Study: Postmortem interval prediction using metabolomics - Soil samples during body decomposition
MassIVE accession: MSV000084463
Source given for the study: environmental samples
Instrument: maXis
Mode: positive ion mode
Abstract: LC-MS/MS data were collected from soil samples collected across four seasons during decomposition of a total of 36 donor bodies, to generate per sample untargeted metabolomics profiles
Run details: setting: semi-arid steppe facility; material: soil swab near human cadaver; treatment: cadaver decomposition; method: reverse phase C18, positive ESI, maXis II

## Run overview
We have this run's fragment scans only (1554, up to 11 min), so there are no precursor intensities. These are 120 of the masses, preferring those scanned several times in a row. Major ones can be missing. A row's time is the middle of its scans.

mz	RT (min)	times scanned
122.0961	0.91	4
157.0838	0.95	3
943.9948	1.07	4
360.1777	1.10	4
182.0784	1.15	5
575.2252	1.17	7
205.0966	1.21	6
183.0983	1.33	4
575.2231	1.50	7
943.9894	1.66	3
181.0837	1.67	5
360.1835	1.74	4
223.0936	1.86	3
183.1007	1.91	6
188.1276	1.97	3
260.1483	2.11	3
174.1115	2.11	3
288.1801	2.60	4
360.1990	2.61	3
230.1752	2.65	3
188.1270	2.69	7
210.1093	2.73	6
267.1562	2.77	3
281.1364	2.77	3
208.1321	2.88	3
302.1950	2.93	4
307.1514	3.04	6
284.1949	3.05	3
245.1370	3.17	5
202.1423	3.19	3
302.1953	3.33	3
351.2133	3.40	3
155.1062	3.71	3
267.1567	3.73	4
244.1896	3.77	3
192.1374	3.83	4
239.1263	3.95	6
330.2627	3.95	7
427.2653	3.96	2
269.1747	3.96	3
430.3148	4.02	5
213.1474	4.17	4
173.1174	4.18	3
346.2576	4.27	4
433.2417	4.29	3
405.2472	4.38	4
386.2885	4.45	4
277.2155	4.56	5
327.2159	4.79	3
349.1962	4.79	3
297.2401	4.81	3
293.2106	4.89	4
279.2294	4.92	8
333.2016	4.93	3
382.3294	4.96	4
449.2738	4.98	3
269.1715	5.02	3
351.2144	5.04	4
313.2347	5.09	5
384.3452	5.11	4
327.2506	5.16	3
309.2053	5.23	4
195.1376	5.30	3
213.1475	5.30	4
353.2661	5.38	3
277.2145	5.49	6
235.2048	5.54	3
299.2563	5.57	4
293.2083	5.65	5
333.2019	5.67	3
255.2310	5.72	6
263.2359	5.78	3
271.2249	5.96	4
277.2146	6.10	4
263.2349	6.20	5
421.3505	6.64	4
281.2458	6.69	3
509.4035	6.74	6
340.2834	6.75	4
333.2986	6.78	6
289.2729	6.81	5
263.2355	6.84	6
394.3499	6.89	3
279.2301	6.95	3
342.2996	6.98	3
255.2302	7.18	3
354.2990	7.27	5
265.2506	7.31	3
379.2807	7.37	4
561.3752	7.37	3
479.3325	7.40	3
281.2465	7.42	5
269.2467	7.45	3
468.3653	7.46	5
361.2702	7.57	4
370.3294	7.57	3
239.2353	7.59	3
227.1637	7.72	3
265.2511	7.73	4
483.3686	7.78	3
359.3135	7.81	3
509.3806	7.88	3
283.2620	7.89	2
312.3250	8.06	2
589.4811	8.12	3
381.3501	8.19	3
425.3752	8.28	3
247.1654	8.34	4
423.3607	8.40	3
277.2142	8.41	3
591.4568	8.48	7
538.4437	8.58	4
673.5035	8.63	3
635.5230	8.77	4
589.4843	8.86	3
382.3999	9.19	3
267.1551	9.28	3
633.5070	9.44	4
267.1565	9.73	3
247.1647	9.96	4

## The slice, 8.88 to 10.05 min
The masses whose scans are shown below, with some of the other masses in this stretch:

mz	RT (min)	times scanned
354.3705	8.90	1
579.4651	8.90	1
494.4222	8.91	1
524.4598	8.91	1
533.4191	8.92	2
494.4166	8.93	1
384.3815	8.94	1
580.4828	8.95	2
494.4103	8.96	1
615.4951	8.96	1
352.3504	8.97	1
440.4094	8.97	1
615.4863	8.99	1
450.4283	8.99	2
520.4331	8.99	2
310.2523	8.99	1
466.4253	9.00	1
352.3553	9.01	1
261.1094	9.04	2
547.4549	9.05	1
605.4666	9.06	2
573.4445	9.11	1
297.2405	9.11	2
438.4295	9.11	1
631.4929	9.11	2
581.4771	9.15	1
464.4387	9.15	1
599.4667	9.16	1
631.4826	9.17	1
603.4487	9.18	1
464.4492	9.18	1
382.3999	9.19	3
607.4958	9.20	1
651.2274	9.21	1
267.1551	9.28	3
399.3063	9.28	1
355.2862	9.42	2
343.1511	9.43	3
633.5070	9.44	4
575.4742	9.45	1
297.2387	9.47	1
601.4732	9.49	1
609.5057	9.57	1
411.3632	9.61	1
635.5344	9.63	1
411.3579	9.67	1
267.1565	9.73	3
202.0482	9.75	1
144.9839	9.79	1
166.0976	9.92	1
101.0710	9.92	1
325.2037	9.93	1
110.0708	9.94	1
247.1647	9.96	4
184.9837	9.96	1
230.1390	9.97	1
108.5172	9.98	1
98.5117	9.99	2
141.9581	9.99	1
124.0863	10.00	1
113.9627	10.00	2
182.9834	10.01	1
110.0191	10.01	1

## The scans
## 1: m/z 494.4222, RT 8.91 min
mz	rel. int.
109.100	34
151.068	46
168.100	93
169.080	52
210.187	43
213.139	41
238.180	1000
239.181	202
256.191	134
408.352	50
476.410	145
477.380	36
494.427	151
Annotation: Losses from the precursor: H2O to 476.410. Candidate ion formulas, none certain: C30H56NO4+ 0.81. The first would be C30H55NO4 as [M+H]+. If C30H56NO4+: peaks explained: 476.410 C30H54NO3+, 408.352 C25H46NO3+, 256.191 C14H26NO3+, 238.180 C14H24NO2+, 210.187 C13H24NO+, 168.100 C9H14NO2+.

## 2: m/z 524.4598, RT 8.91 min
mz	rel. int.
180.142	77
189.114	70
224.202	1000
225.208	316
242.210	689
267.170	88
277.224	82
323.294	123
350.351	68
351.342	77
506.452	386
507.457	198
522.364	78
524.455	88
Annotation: Composition C32H62NO4+; not identified further. A better scan would help confirm this.
Peak formulas, by exact mass:
189.114 C9H17O4+
224.202 C14H26NO+
242.210 C14H28NO2+
323.294 C21H39O2+
506.452 C32H60NO3+ loss of H2O

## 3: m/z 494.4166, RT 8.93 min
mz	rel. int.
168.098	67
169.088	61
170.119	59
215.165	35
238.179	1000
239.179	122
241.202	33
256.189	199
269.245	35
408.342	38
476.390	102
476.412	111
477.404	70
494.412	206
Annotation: Candidate ion formulas, none certain: C30H56NO4+ 0.60. If C30H56NO4+: assigned ions: 476.412 C30H54NO3+, 256.189 C14H26NO3+, 239.179 C18H23+, 238.179 C14H24NO2+, 170.119 C9H16NO2+.

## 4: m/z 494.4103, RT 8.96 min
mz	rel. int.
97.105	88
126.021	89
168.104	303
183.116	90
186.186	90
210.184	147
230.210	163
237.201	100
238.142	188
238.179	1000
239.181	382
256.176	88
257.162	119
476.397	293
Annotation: Losses from the precursor: H2O to 476.397.

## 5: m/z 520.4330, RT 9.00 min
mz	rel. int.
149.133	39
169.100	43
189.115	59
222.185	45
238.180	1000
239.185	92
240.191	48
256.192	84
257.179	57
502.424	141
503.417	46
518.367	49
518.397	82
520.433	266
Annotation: Losses from the precursor: H2O to 502.424. Candidate ion formulas, none certain: C29H62NO4S+ 0.10.

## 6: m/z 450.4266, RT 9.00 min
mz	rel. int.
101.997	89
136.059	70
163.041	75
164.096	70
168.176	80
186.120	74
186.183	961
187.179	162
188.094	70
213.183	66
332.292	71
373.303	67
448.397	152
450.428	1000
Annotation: Small ions: 168.176 C11H22N+. Candidate ion formulas, none certain: C29H56NO2+ 0.22.

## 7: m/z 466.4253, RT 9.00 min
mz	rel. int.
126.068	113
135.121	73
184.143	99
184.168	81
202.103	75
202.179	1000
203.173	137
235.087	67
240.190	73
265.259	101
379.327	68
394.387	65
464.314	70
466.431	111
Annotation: Candidate ion formulas, none certain: C29H56NO3+ 0.23.

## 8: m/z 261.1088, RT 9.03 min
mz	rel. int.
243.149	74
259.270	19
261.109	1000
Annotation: Best ion formula, uncertain: C15H17O4+. A better scan would help confirm this.

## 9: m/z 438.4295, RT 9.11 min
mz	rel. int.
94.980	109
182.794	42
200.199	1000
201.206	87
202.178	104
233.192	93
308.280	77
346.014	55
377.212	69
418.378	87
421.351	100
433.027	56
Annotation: Candidate ion formulas, none certain: C28H56NO2+ 0.50.

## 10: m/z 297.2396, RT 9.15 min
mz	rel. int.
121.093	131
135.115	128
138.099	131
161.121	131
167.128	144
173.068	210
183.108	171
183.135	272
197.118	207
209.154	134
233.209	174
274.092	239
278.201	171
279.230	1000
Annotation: Losses from the precursor: H2O to 279.230. Candidate ion formulas, none certain: C18H33O3+ 0.82. The first would be C18H32O3 as [M+H]+. If C18H33O3+: peaks explained: 279.230 C18H31O2+, 233.209 C13H29O3+, 209.154 C13H21O2+, 197.118 C11H17O3+, 135.115 C10H15+.

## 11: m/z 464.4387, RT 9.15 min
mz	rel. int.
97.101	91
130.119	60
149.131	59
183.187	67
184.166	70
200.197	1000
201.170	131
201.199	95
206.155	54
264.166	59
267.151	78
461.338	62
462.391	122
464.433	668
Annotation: Small ions: 97.101 C7H13+.

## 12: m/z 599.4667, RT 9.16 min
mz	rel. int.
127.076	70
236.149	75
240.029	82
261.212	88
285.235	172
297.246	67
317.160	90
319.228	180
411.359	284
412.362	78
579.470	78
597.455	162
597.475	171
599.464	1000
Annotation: Best ion formula, uncertain: C38H63O5+. A better scan would help confirm this.

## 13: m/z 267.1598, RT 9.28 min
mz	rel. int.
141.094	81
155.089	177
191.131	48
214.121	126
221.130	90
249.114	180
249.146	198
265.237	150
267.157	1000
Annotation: Best ion formula, uncertain: C15H23O4+. A better scan would help confirm this.

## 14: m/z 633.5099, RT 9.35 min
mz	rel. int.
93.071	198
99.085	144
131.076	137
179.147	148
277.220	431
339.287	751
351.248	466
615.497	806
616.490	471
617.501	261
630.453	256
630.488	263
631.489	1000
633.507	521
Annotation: Losses from the precursor: NH3 to 616.490, H2O to 615.497. Small ions: 93.071 C7H9+.

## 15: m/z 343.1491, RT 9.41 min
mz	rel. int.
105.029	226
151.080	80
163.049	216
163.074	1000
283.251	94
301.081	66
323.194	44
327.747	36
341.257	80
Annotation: [M+H]+ of C20H22O5; best candidate, uncertain: Di(propylene glycol) dibenzoate, CC(COCC(C)OC(=O)c1ccccc1)OC(=O)c1ccccc1. A better scan would help confirm this.
Peak formulas, by exact mass:
163.074 C10H11O2+
Structure candidates for C20H22O5 [M+H]+, most likely first:
Di(propylene glycol) dibenzoate, CC(COCC(C)OC(=O)c1ccccc1)OC(=O)c1ccccc1, p=0.65
2-(2-benzoyloxypropoxy)propyl benzoate, CC(COC(=O)c1ccccc1)OCC(C)OC(=O)c1ccccc1, p=0.03
other, p=0.32

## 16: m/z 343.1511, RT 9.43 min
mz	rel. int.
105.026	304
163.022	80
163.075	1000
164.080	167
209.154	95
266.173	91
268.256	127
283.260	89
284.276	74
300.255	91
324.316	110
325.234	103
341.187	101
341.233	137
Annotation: [M+H]+ of C20H22O5; best candidate, uncertain: Di(propylene glycol) dibenzoate, CC(COCC(C)OC(=O)c1ccccc1)OC(=O)c1ccccc1. Much of the strong signal is not assigned to this ion.

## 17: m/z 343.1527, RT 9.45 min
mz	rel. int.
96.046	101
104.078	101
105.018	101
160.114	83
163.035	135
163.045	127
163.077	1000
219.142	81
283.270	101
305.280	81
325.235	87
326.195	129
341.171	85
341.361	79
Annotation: [M+H]+ of C20H22O5; best candidate, uncertain: Di(propylene glycol) dibenzoate, CC(COCC(C)OC(=O)c1ccccc1)OC(=O)c1ccccc1. A better scan would help confirm this.
Peak formulas, by exact mass:
105.018 C3H5O4+
163.077 C10H11O2+
Structure candidates for C20H22O5 [M+H]+, most likely first:
Di(propylene glycol) dibenzoate, CC(COCC(C)OC(=O)c1ccccc1)OC(=O)c1ccccc1, p=0.66
2-(2-benzoyloxypropoxy)propyl benzoate, CC(COC(=O)c1ccccc1)OCC(C)OC(=O)c1ccccc1, p=0.08
3-(3-benzoyloxypropoxy)propyl benzoate, O=C(OCCCOCCCOC(=O)c1ccccc1)c1ccccc1, p=0.08
other, p=0.18

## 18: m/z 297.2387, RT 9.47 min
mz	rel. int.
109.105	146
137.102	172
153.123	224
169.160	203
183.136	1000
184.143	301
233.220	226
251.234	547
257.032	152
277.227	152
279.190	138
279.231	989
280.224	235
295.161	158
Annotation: Best ion formula, uncertain: C18H33O3+. A better scan would help confirm this.

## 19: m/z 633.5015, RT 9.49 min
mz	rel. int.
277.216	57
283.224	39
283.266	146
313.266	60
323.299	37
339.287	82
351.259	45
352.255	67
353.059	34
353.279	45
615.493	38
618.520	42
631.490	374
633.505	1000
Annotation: Losses from the precursor: H2O to 615.493. Candidate ion formulas, none certain: C41H65N2O3+ 0.18.

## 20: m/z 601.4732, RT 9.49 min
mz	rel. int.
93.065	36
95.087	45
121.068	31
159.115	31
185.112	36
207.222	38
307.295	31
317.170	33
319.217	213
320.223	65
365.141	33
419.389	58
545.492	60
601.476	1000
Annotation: Best ion formula, uncertain: C36H66NaO5+. This ion alone may not settle the call.

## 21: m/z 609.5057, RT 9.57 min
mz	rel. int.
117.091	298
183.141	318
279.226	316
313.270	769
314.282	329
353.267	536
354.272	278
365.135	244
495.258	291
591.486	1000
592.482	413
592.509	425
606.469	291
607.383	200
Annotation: Losses from the precursor: NH3 to 592.482.

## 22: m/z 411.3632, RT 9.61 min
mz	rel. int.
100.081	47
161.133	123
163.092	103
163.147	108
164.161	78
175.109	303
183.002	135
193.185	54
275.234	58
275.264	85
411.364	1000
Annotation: Best ion formula, uncertain: C29H47O+. A better scan would help confirm this.

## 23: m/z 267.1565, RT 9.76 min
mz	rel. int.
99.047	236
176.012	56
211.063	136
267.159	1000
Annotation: Best ion formula, uncertain: C15H23O4+. A better scan would help confirm this.

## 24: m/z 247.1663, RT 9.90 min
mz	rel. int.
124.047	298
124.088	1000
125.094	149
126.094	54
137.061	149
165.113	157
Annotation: Composition C12H19N6+; not identified further.
Peak formulas, by exact mass:
124.088 C6H10N3+
165.113 C8H13N4+ loss of C4H6N2

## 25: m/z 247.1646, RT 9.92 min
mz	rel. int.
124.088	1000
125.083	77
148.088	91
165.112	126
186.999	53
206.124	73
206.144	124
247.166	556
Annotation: Best ion formula, uncertain: C12H19N6+.
Peak formulas, by exact mass:
124.088 C6H10N3+
125.083 C5H9N4+
148.088 C8H10N3+ loss of C4H9N3
165.112 C8H13N4+ loss of C4H6N2
247.166 precursor

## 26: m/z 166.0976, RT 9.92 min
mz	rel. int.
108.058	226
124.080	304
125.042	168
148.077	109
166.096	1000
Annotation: Best ion formula, uncertain: C8H12N3O+. A better scan would help confirm this.

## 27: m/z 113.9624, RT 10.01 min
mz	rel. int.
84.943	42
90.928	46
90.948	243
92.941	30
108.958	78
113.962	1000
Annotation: Likely iron adduct ion: FeC2H4NO+. A better scan would help confirm this.

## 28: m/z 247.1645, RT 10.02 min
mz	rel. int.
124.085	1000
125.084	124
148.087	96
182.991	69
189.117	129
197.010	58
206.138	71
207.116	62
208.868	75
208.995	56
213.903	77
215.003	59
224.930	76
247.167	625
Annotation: Best ion formula, uncertain: C12H19N6+. A better scan would help confirm this.
Peak formulas, by exact mass:
124.085 C6H10N3+
148.087 C8H10N3+ loss of C4H9N3
206.138 C10H16N5+ loss of C2H3N
247.167 precursor

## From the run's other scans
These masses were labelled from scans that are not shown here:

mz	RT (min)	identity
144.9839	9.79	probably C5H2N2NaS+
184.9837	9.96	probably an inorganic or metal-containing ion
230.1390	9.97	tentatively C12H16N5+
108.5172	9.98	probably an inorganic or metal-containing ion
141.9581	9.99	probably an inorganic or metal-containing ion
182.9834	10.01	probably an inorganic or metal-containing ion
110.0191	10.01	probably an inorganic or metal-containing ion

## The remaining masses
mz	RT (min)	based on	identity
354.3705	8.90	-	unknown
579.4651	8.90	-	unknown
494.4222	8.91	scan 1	unknown
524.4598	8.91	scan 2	probably C32H62NO4+
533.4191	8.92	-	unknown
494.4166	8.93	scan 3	unknown
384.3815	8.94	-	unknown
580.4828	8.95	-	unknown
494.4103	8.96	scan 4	unknown
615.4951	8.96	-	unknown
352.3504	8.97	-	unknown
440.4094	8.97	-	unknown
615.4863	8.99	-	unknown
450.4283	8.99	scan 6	unknown
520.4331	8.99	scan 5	unknown
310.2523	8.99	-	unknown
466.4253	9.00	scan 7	unknown
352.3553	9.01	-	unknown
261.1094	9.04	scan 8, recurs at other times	tentatively C15H17O4+ (perhaps background, or a peak's tail)
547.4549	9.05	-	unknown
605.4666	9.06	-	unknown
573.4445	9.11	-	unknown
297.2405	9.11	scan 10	unknown
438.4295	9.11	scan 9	unknown
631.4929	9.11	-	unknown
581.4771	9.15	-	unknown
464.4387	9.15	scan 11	unknown
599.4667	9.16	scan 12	tentatively C38H63O5+
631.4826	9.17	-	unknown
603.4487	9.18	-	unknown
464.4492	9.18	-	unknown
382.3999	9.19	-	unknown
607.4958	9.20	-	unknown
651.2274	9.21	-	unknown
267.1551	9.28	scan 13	tentatively C15H23O4+
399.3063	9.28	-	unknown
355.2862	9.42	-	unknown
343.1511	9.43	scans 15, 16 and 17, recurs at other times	tentatively Di(propylene glycol) dibenzoate, C20H22O5 [M+H]+, usually a lab contaminant (perhaps background, or a peak's tail)
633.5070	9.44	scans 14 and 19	unknown
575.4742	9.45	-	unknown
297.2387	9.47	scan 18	tentatively C18H33O3+
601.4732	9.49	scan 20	tentatively C36H66NaO5+
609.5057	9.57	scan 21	unknown
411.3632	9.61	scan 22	tentatively C29H47O+
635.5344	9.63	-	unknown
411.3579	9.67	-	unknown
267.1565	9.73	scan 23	tentatively C15H23O4+
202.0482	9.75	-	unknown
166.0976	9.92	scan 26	tentatively C8H12N3O+
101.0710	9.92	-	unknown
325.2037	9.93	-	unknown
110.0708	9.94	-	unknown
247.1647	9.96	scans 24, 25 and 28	C12H19N6+
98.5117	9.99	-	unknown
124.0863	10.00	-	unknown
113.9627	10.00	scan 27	probably an iron adduct ion